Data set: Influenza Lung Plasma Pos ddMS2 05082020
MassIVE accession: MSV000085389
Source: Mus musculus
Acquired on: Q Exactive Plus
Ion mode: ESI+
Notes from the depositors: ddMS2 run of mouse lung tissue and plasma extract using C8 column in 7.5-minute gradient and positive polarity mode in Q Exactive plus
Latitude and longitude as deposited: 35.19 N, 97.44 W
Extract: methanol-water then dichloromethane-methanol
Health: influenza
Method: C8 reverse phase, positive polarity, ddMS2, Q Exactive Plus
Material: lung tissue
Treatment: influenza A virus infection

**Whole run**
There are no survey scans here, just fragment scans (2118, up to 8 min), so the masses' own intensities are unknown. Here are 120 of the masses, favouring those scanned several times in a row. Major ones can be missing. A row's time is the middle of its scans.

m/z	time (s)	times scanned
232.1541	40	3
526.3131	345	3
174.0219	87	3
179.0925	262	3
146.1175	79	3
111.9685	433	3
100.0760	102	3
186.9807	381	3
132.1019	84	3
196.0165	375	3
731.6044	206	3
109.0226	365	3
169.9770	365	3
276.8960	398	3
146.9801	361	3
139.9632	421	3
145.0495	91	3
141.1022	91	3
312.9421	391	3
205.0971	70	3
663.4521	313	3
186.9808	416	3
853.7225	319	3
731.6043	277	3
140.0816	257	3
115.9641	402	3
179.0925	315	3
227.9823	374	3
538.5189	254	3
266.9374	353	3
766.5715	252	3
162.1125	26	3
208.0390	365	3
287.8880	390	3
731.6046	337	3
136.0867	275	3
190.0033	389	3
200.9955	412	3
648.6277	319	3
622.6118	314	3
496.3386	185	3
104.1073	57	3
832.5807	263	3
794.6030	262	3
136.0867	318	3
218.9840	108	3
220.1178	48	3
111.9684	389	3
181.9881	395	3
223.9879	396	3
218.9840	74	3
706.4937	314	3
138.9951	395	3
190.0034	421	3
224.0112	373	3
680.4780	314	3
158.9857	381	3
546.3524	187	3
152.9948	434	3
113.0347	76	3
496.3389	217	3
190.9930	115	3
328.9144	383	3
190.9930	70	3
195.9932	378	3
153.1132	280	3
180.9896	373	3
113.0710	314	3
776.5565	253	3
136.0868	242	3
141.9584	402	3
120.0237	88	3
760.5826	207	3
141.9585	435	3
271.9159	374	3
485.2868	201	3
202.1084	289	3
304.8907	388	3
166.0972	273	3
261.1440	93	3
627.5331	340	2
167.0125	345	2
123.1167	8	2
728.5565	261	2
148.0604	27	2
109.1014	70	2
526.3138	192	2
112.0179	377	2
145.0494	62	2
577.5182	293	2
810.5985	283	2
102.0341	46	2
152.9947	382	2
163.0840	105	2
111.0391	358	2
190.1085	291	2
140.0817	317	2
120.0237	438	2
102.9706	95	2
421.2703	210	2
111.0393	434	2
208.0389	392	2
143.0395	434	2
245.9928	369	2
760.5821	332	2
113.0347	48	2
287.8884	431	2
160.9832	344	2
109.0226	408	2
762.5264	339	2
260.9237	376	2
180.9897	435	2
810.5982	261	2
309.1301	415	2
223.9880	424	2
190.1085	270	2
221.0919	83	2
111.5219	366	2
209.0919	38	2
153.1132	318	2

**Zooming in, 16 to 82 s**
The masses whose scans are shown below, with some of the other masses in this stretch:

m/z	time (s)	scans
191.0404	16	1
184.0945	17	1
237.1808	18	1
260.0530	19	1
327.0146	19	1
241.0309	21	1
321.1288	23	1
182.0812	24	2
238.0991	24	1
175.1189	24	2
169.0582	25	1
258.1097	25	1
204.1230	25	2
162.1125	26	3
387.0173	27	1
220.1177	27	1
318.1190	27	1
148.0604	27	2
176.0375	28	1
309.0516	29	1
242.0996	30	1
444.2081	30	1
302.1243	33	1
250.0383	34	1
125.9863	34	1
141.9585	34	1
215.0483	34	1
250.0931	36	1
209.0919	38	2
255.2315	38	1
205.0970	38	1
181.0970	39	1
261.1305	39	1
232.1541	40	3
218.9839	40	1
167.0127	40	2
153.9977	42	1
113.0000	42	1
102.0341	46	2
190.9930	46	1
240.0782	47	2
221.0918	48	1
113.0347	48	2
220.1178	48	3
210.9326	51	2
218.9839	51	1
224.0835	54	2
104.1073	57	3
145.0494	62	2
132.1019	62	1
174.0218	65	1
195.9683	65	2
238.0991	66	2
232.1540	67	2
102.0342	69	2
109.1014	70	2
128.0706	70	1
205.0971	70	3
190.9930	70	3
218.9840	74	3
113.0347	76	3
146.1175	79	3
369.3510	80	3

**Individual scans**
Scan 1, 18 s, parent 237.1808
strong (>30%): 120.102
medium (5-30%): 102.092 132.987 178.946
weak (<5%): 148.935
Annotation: The ion is C10H25N2O4+. (p = 0.95).
Peaks: 120.102 C5H14NO2+ (loss of C5H11NO2) | 102.092 C5H12NO+ (loss of C5H13NO3)

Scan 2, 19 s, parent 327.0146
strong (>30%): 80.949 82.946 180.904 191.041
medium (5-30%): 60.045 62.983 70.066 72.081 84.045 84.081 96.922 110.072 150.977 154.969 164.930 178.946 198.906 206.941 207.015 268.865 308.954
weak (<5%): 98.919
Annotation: Fragments with one fitting formula: 110.072 C5H8N3+, 84.081 C5H10N+, 84.045 C4H6NO+, 72.081 C4H10N+, 70.066 C4H8N+, 60.045 C2H6NO+. Possible markers: 110.072 (histidine immonium).

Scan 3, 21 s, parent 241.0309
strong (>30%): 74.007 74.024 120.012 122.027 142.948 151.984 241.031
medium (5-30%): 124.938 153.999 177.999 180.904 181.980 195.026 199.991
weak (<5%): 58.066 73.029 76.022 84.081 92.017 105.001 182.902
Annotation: [M+H]+, C6H12N2O4S2, NC(CSSCC(N)C(=O)O)C(=O)O, Cystine [level 2]. Compound class: Carboxylic acids and derivatives.
Peaks: 241.031 C6H13N2O4S2+ (precursor) | 195.026 C5H11N2O2S2+ (loss of CH2O2) | 177.999 C5H8NO2S2+ (loss of CH5NO2) | 153.999 C3H8NO2S2+ (loss of C3H5NO2) | 151.984 C3H6NO2S2+ (loss of C3H7NO2) | 122.027 C3H8NO2S+ (loss of C3H5NO2S) | 120.012 C3H6NO2S+ (loss of C3H7NO2S) | 105.001 C3H5O2S+ (loss of C3H8N2O2S) | 92.017 C2H6NOS+ (loss of C4H7NO3S) | 76.022 C2H6NS+ (loss of C4H7NO4S) | 74.024 C2H4NO2+ (loss of C4H9NO2S2) | 74.007 C2H4NS+ (loss of C4H9NO4S) | 73.029 C3H5O2+ (loss of C3H8N2O2S2)

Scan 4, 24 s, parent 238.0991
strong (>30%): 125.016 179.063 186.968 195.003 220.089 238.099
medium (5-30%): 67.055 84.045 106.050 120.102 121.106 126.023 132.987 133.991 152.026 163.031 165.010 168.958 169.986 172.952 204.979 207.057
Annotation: Ketamine, CNC1(c2ccccc2Cl)CCCCC1=O; C13H16ClNO, [M+H]+. No standard was run. (p = 0.92). Likely class: Benzene and substituted derivatives.
Possible structures for C13H16ClNO [M+H]+ (probability): Ketamine, CNC1(c2ccccc2Cl)CCCCC1=O 0.92 | other 0.08
Peaks: 238.099 C13H17ClNO+ (precursor) | 220.089 C13H15ClN+ (loss of H2O) | 207.057 C12H12ClO+ (loss of CH5N) | 179.063 C11H12Cl+ (loss of C2H5NO) | 165.010 C9H6ClO+ (loss of C4H11N) | 163.031 C10H8Cl+ (loss of C3H9NO) | 152.026 C8H7ClN+ (loss of C5H10O) | 125.016 C7H6Cl+ chlorobenzyl | 84.045 C4H6NO+ (loss of C9H11Cl) | 67.055 C5H7+ (loss of C8H10ClNO)

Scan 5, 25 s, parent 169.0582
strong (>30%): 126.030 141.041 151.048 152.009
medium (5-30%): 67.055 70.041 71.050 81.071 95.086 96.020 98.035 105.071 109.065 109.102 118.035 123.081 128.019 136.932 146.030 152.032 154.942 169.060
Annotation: Ion C5H10N2NaO3+, likely [M+Na]+ of C5H10N2O3; structure open. (p = 0.95). Likely class: Carboxylic acids and derivatives.
Possible structures for C5H10N2O3 [M+Na]+ (probability): Glutamine, NC(=O)CCC(N)C(=O)O 0.42 | other 0.58
Peaks: 169.060 C5H10N2NaO3+ (precursor) | 152.032 C5H7NNaO3+ (loss of NH3) | 151.048 C5H8N2NaO2+ (loss of H2O) | 71.050 C4H7O+ (loss of CH3N2NaO2) | 67.055 C5H7+ (loss of H3N2NaO3)

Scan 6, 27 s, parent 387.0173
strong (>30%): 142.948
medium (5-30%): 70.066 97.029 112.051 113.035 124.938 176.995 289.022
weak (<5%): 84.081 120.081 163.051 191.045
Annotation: Fragments with one fitting formula: 113.035 C4H5N2O2+, 112.051 C4H6N3O+, 97.029 C5H5O2+, 70.066 C4H8N+.

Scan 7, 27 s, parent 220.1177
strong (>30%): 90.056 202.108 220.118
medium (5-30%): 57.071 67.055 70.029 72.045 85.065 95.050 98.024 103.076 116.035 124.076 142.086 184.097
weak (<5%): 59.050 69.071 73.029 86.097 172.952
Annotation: Neutral formula C9H17NO5 ([M+H]+); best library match pantothenic acid, SMILES CC(C)(CO)C(O)C(=O)NCCC(=O)O. Compound class: Organic oxygen compounds > Organooxygen compounds.
Peaks: 220.118 C9H18NO5+ (precursor) | 202.108 C9H16NO4+ (loss of H2O) | 184.097 C9H14NO3+ (loss of 2 H2O) | 142.086 C7H12NO2+ (loss of C2H6O3) | 124.076 C7H10NO+ | 116.035 C4H6NO3+ (piece *C(=O)NCCC(=O)O) | 103.076 C5H11O2+ (piece *C(O)C(C)(C)CO) | 98.024 C4H4NO2+ | 95.050 C6H7O+ | 90.056 C3H8NO2+ (loss of C6H10O3) | 86.097 C5H12N+ (loss of C4H6O5) | 85.065 C5H9O+ (loss of C4H9NO4) | 73.029 C3H5O2+ (loss of C6H13NO3) | 72.045 C3H6NO+ (loss of C6H12O4) | 70.029 C3H4NO+ (loss of C6H14O4) | 69.071 C5H9+ (loss of C4H9NO5) | 67.055 C5H7+ (loss of C4H11NO5) | 59.050 C3H7O+ (loss of C6H11NO4) | 57.071 C4H9+ (loss of C5H9NO5)

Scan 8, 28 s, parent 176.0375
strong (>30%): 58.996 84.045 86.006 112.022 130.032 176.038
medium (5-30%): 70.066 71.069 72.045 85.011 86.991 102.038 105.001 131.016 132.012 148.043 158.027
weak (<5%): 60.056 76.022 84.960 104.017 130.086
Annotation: The ion is C6H10NO3S+. (p = 0.99). Likely class: Carboxylic acids and derivatives.
Peaks: 176.038 C6H10NO3S+ (precursor) | 158.027 C6H8NO2S+ (loss of H2O) | 148.043 C5H10NO2S+ (loss of CO) | 132.012 C4H6NO2S+ (loss of C2H4O) | 131.016 C5H7O2S+ (loss of CH3NO) | 130.032 C5H8NOS+ (loss of CH2O2) | 112.022 C5H6NS+ (loss of CH2O2 + H2O) | 105.001 C3H5O2S+ (loss of C3H5NO) | 102.038 C4H8NS+ (loss of C2H2O3) | 86.991 C3H3OS+ (loss of C3H7NO2) | 86.006 C3H4NS+ (loss of C3H6O3) | 85.011 C4H5S+ (loss of C2H5NO3) | 84.045 C4H6NO+ (loss of C2H4O2S) | 72.045 C3H6NO+ (loss of C3H4O2S) | 70.066 C4H8N+ (loss of C2H2O3S) | 58.996 C2H3S+ (loss of C4H7NO3)

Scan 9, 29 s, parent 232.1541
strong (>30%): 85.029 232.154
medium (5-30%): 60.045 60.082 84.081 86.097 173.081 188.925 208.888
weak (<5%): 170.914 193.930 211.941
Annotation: [M+H]+ of CAR 4:0, C11H21NO4 (rule-based lipid annotation).
Peaks: 232.154 C11H22NO4+ (precursor) | 173.081 C8H13O4+ (loss of C3H9N) | 86.097 C5H12N+ (loss of C6H10O4) | 85.029 C4H5O2+ (loss of C7H17NO2) | 84.081 C5H10N+ (loss of C6H12O4) | 60.082 C3H10N+ (loss of C8H12O4) | 60.045 C2H6NO+ (loss of C9H16O3)

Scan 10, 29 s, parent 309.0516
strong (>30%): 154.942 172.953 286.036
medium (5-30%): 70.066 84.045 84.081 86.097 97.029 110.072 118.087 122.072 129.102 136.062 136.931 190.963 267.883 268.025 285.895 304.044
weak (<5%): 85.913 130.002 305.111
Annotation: Fragments with one fitting formula: 122.072 C6H8N3+, 118.087 C5H12NO2+, 110.072 C5H8N3+, 86.097 C5H12N+, 84.081 C5H10N+, 84.045 C4H6NO+, 70.066 C4H8N+. Possible markers: 84.081 (lysine or pipecolate immonium), 70.066 (proline immonium).

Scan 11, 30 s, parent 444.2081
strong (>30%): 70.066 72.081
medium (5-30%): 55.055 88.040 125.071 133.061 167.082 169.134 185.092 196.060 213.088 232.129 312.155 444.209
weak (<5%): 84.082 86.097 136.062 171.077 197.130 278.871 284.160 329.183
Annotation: Ion C18H30N5O8+, likely [M+H]+ of C18H29N5O8; structure open. (p = 0.98). Likely class: Polypeptides.
Possible structures for C18H29N5O8 [M+H]+ (probability): CC(C)C(NC(=O)C1CCCN1C(=O)C(N)CC(=O)O)C(=O)NC(CC(N)=O)C(=O)O (in silico) 0.18 | other 0.82
Peaks: 444.209 C18H30N5O8+ (precursor) | 329.183 C14H25N4O5+ (loss of C4H5NO3) | 312.155 C14H22N3O5+ (loss of C4H8N2O3) | 213.088 C9H13N2O4+ | 196.060 C9H10NO4+ | 185.092 C8H13N2O3+ | 171.077 C7H11N2O3+ | 169.134 C9H17N2O+ | 167.082 C8H11N2O2+ | 133.061 C4H9N2O3+ | 125.071 C6H9N2O+ | 88.040 C3H6NO2+ | 84.082 C5H10N+ | 72.081 C4H10N+ | 70.066 C4H8N+ | 55.055 C4H7+

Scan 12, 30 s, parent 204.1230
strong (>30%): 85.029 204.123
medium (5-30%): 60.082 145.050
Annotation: The ion is C9H18NO4+. (p = 1.00). Likely class: Carboxylic acids and derivatives.
Peaks: 204.123 C9H18NO4+ (precursor) | 145.050 C6H9O4+ (loss of C3H9N) | 85.029 C4H5O2+ (loss of C5H13NO2) | 60.082 C3H10N+ (loss of C6H8O4)

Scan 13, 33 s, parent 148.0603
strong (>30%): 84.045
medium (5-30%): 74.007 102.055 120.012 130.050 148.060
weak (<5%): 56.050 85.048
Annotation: Level 2: glutamic acid | C5H9NO4 | [M+H]+ | NC(CCC(=O)O)C(=O)O. (Organic acids and derivatives > Carboxylic acids and derivatives).
Peaks: 148.060 C5H10NO4+ (precursor) | 130.050 C5H8NO3+ (loss of H2O) | 102.055 C4H8NO2+ (loss of CH2O2) | 84.045 C4H6NO+ (loss of CH2O2 + H2O) | 56.050 C3H6N+ (loss of C2H4O4)

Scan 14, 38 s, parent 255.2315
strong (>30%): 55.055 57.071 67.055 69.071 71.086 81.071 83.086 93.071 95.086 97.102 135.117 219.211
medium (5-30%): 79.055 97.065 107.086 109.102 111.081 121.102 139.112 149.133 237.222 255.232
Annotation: The ion is C16H31O2+. (p = 1.00). Likely class: Fatty Acyls.
Peaks: 255.232 C16H31O2+ (precursor) | 237.222 C16H29O+ (loss of H2O) | 219.211 C16H27+ (loss of 2 H2O) | 139.112 C9H15O+ (loss of C7H16O) | 135.117 C10H15+ | 121.102 C9H13+ | 111.081 C7H11O+ (loss of C9H20O) | 109.102 C8H13+ (loss of C8H18O2) | 107.086 C8H11+ | 97.102 C7H13+ (loss of C9H18O2) | 97.065 C6H9O+ (loss of C10H22O) | 95.086 C7H11+ (loss of C9H20O2) | 93.071 C7H9+ | 83.086 C6H11+ (loss of C10H20O2) | 81.071 C6H9+ (loss of C10H22O2) | 79.055 C6H7+ | 71.086 C5H11+ (loss of C11H20O2) | 69.071 C5H9+ (loss of C11H22O2) | 67.055 C5H7+ (loss of C11H24O2) | 57.071 C4H9+ (loss of C12H22O2) | 55.055 C4H7+

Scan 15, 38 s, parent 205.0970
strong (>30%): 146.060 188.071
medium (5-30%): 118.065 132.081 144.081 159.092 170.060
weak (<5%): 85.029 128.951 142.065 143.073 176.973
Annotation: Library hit: Tryptophan; C11H12N2O2; [M+H]+; NC(Cc1c[nH]c2ccccc12)C(=O)O. Alternative with the same formula: O=C(O)CNCc1c[nH]c2ccccc12.
Peaks: 188.071 C11H10NO2+ (loss of NH3) | 170.060 C11H8NO+ (loss of H2O + NH3) | 159.092 C10H11N2+ (loss of CH2O2) | 146.060 C9H8NO+ (loss of C2H5NO) | 144.081 C10H10N+ (loss of CH3NO2) | 142.065 C10H8N+ (loss of CH5NO2) | 132.081 C9H10N+ (loss of C2H3NO2) | 118.065 C8H8N+ (loss of C3H5NO2)

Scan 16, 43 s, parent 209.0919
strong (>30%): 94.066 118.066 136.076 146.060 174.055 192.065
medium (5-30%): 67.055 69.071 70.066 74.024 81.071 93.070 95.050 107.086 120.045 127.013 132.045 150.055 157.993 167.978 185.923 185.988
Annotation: Kynurenine, Nc1ccccc1C(=O)CC(N)C(=O)O; C10H12N2O3, [M+H]+. No standard was run. (p = 0.91). Likely class: Organooxygen compounds.
Possible structures for C10H12N2O3 [M+H]+ (probability): Kynurenine, Nc1ccccc1C(=O)CC(N)C(=O)O 0.91 | other 0.09
Peaks: 192.065 C10H10NO3+ (loss of NH3) | 174.055 C10H8NO2+ (loss of H2O + NH3) | 150.055 C8H8NO2+ (loss of C2H5NO) | 146.060 C9H8NO+ (loss of CH5NO2) | 136.076 C8H10NO+ (piece *CC(=O)c1ccccc1N) | 132.045 C8H6NO+ (loss of C2H7NO2) | 120.045 C7H6NO+ (piece *C(=O)c1ccccc1N) | 118.066 C8H8N+ (loss of C2H5NO3) | 107.086 C8H11+ (loss of C2H2N2O3) | 95.050 C6H7O+ (loss of C4H6N2O2) | 94.066 C6H8N+ (piece *c1ccccc1N) | 93.070 C7H9+ (loss of C3H4N2O3) | 81.071 C6H9+ (loss of C4H4N2O3) | 74.024 C2H4NO2+ (loss of C8H9NO) | 70.066 C4H8N+ (loss of C6H5NO3) | 69.071 C5H9+ (loss of C5H4N2O3) | 67.055 C5H7+ (loss of C5H6N2O3)

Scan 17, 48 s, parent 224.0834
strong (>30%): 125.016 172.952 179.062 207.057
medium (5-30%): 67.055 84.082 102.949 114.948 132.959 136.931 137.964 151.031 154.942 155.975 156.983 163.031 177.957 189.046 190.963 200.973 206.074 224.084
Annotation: The ion is C12H15ClNO+. (p = 1.00). Likely class: Benzene and substituted derivatives.
Peaks: 224.084 C12H15ClNO+ (precursor) | 207.057 C12H12ClO+ (loss of NH3) | 206.074 C12H13ClN+ (loss of H2O) | 179.062 C11H12Cl+ (loss of CH3NO) | 163.031 C10H8Cl+ (loss of C2H7NO) | 151.031 C9H8Cl+ (loss of C3H7NO) | 125.016 C7H6Cl+ (loss of C5H9NO) | 84.082 C5H10N+ (loss of C7H5ClO) | 67.055 C5H7+ (loss of C7H8ClNO)

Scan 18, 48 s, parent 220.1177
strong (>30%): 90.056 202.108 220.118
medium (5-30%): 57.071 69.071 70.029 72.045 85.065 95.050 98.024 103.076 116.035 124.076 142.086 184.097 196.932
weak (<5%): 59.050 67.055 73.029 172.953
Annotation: [M+H]+ of pantothenic acid (C9H17NO5); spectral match. CC(C)(CO)C(O)C(=O)NCCC(=O)O Isomers are not excluded. Compound class: Organooxygen compounds.
Peaks: 220.118 C9H18NO5+ (precursor) | 202.108 C9H16NO4+ (loss of H2O) | 184.097 C9H14NO3+ (loss of 2 H2O) | 142.086 C7H12NO2+ (loss of C2H6O3) | 124.076 C7H10NO+ | 116.035 C4H6NO3+ (piece *C(=O)NCCC(=O)O) | 103.076 C5H11O2+ (piece *C(O)C(C)(C)CO) | 98.024 C4H4NO2+ | 95.050 C6H7O+ | 90.056 C3H8NO2+ (loss of C6H10O3) | 85.065 C5H9O+ (loss of C4H9NO4) | 73.029 C3H5O2+ (loss of C6H13NO3) | 72.045 C3H6NO+ (loss of C6H12O4) | 70.029 C3H4NO+ (loss of C6H14O4) | 69.071 C5H9+ (loss of C4H9NO5) | 67.055 C5H7+ (loss of C4H11NO5) | 59.050 C3H7O+ (loss of C6H11NO4) | 57.071 C4H9+ (loss of C5H9NO5)

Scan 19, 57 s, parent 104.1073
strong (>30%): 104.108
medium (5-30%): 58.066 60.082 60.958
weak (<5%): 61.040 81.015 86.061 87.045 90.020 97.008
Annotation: The ion is C5H14NO+. (p = 0.98). Likely class: Organonitrogen compounds.
Peaks: 104.108 C5H14NO+ (precursor) | 60.082 C3H10N+ (loss of C2H4O) | 58.066 C3H8N+ (loss of C2H6O)

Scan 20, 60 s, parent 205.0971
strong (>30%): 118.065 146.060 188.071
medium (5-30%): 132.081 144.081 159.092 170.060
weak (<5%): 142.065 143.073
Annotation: C11H12N2O2, seen as [M+H]+. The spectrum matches Tryptophan, NC(Cc1c[nH]c2ccccc12)C(=O)O (MSI level 2). Could also be O=C(O)CNCc1c[nH]c2ccccc12.
Peaks: 188.071 C11H10NO2+ (loss of NH3) | 170.060 C11H8NO+ (loss of H2O + NH3) | 159.092 C10H11N2+ (loss of CH2O2) | 146.060 C9H8NO+ (loss of C2H5NO) | 144.081 C10H10N+ (loss of CH3NO2) | 142.065 C10H8N+ (loss of CH5NO2) | 132.081 C9H10N+ (loss of C2H3NO2) | 118.065 C8H8N+ (loss of C3H5NO2)

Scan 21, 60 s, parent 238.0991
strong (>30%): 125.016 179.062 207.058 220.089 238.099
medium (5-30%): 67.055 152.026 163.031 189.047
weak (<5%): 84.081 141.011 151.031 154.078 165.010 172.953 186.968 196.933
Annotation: Neutral formula C13H16ClNO ([M+H]+); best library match Ketamine, SMILES CNC1(c2ccccc2Cl)CCCCC1=O.
Peaks: 238.099 C13H17ClNO+ (precursor) | 220.089 C13H15ClN+ (loss of H2O) | 207.058 C12H12ClO+ (loss of CH5N) | 189.047 C12H10Cl+ | 179.062 C11H12Cl+ (loss of C2H5NO) | 165.010 C9H6ClO+ (loss of C4H11N) | 163.031 C10H8Cl+ (loss of C3H9NO) | 152.026 C8H7ClN+ (loss of C5H10O) | 151.031 C9H8Cl+ (loss of C4H9NO) | 141.011 C7H6ClO+ (loss of C6H11N) | 125.016 C7H6Cl+ chlorobenzyl | 67.055 C5H7+ (loss of C8H10ClNO)

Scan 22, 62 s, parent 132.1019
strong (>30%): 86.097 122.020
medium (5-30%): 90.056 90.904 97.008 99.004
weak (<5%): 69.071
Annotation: Ion C6H14NO2+, likely [M+H]+ of C6H13NO2; structure open. (p = 0.99). Likely class: Carboxylic acids and derivatives.
Possible structures for C6H13NO2 [M+H]+ (probability): Leucine, CC(C)CC(N)C(=O)O 0.25 | Isoleucine, CCC(C)C(N)C(=O)O 0.13 | Norleucine, CCCCC(N)C(=O)O 0.03 | other 0.59
Peaks: 90.056 C3H8NO2+ (loss of C3H6) | 86.097 C5H12N+ (loss of CH2O2)

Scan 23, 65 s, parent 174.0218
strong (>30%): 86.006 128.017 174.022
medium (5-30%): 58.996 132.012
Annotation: Ion C6H8NO3S+, likely [M+H]+ of C6H7NO3S; structure open. (p = 0.78).
Possible structures for C6H7NO3S [M+H]+ (probability): CC(=O)C1=NC(C(=O)O)CS1 (in silico) 0.21 | 7-oxo-4-thia-1-azabicyclo[3.2.0]heptane-2-carboxylic acid, O=C(O)C1CSC2CC(=O)N21 0.07 | other 0.72
Peaks: 174.022 C6H8NO3S+ (precursor) | 132.012 C4H6NO2S+ (loss of C2H2O) | 128.017 C5H6NOS+ (loss of CH2O2) | 86.006 C3H4NS+ (loss of C3H4O3) | 58.996 C2H3S+ (loss of C4H5NO3)

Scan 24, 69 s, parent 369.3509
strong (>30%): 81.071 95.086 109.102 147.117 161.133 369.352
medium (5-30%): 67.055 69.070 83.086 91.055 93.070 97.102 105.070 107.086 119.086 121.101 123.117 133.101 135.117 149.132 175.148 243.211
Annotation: The ion is C27H45+. (p = 1.00). Likely class: Steroids and steroid derivatives.
Peaks: 369.352 C27H45+ (precursor) | 243.211 C18H27+ (loss of C9H18) | 175.148 C13H19+ (loss of C14H26) | 161.133 C12H17+ | 149.132 C11H17+ | 147.117 C11H15+ | 135.117 C10H15+ | 133.101 C10H13+ | 123.117 C9H15+ | 121.101 C9H13+ | 119.086 C9H11+ | 109.102 C8H13+ | 107.086 C8H11+ | 105.070 C8H9+ | 97.102 C7H13+ | 95.086 C7H11+ | 93.070 C7H9+ | 91.055 C7H7+ | 83.086 C6H11+ | 81.071 C6H9+ | 69.070 C5H9+ | 67.055 C5H7+

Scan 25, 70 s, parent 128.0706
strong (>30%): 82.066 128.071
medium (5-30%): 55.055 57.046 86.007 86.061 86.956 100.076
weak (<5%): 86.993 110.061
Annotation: The ion is C6H10NO2+. (p = 1.00).
Peaks: 128.071 C6H10NO2+ (precursor) | 110.061 C6H8NO+ (loss of H2O) | 100.076 C5H10NO+ (loss of CO) | 86.061 C4H8NO+ (loss of C2H2O) | 82.066 C5H8N+ (loss of CH2O2) | 55.055 C4H7+ (loss of C2H3NO2)

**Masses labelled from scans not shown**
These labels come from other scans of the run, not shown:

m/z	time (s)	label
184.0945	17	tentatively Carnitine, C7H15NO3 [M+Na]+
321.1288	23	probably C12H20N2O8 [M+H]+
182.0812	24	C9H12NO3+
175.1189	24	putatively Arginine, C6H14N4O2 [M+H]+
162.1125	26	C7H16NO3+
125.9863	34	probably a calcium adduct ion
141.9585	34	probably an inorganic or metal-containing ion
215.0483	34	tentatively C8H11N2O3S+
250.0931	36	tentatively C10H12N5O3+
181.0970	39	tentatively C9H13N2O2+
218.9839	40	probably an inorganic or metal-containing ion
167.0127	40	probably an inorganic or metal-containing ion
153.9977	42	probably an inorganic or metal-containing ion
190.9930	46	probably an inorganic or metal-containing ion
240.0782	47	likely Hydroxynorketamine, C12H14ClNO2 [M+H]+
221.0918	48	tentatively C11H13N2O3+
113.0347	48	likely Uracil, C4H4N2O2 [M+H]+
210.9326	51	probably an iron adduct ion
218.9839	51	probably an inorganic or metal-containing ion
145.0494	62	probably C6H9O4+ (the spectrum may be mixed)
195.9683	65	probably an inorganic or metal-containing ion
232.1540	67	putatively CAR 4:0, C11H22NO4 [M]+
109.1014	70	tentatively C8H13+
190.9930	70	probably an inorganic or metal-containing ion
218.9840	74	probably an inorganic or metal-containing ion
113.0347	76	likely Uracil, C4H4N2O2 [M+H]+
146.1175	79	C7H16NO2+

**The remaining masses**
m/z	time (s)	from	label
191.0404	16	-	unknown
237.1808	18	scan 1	C10H25N2O4+
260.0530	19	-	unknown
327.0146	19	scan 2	unknown
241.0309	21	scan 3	putatively Cystine, C6H12N2O4S2 [M+H]+
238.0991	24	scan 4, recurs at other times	Ketamine, C13H16ClNO [M+H]+ (perhaps background, or a peak's tail)
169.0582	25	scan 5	probably C5H10N2O3 [M+Na]+
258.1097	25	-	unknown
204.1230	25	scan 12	C9H18NO4+
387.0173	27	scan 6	unknown
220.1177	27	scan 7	putatively pantothenic acid, C9H17NO5 [M+H]+
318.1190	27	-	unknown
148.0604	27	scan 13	putatively glutamic acid, C5H9NO4 [M+H]+
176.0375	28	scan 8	C6H10NO3S+
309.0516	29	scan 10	unknown
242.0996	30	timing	probably [M+Na]+ of the molecule that gives 220.1177 (putatively pantothenic acid)
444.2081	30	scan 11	probably C18H29N5O8 [M+H]+
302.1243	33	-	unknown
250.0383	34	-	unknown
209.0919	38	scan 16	Kynurenine, C10H12N2O3 [M+H]+
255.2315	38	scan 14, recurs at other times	C16H31O2+ (perhaps background, or a peak's tail)
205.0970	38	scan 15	putatively Tryptophan or an isomer, C11H12N2O2 [M+H]+
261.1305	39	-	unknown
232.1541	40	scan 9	CAR 4:0, C11H21NO4 [M+H]+
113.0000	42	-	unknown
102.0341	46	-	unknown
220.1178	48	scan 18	putatively pantothenic acid, C9H17NO5 [M+H]+
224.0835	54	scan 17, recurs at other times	C12H15ClNO+ (perhaps background, or a peak's tail)
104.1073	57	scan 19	C5H14NO+
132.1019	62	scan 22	probably C6H13NO2 [M+H]+
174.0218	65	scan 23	probably C6H7NO3S [M+H]+
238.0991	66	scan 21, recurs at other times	putatively Ketamine, C13H16ClNO [M+H]+ (perhaps background, or a peak's tail)
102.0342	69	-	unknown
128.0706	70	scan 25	C6H10NO2+
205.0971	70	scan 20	putatively Tryptophan or an isomer, C11H12N2O2 [M+H]+
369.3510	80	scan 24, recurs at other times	C27H45+ (perhaps background, or a peak's tail)

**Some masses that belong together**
- At 27 s, 2 masses probably come from one molecule, putatively pantothenic acid (C9H17NO5): 220.1177 [M+H]+ and 242.0996 [M+Na]+.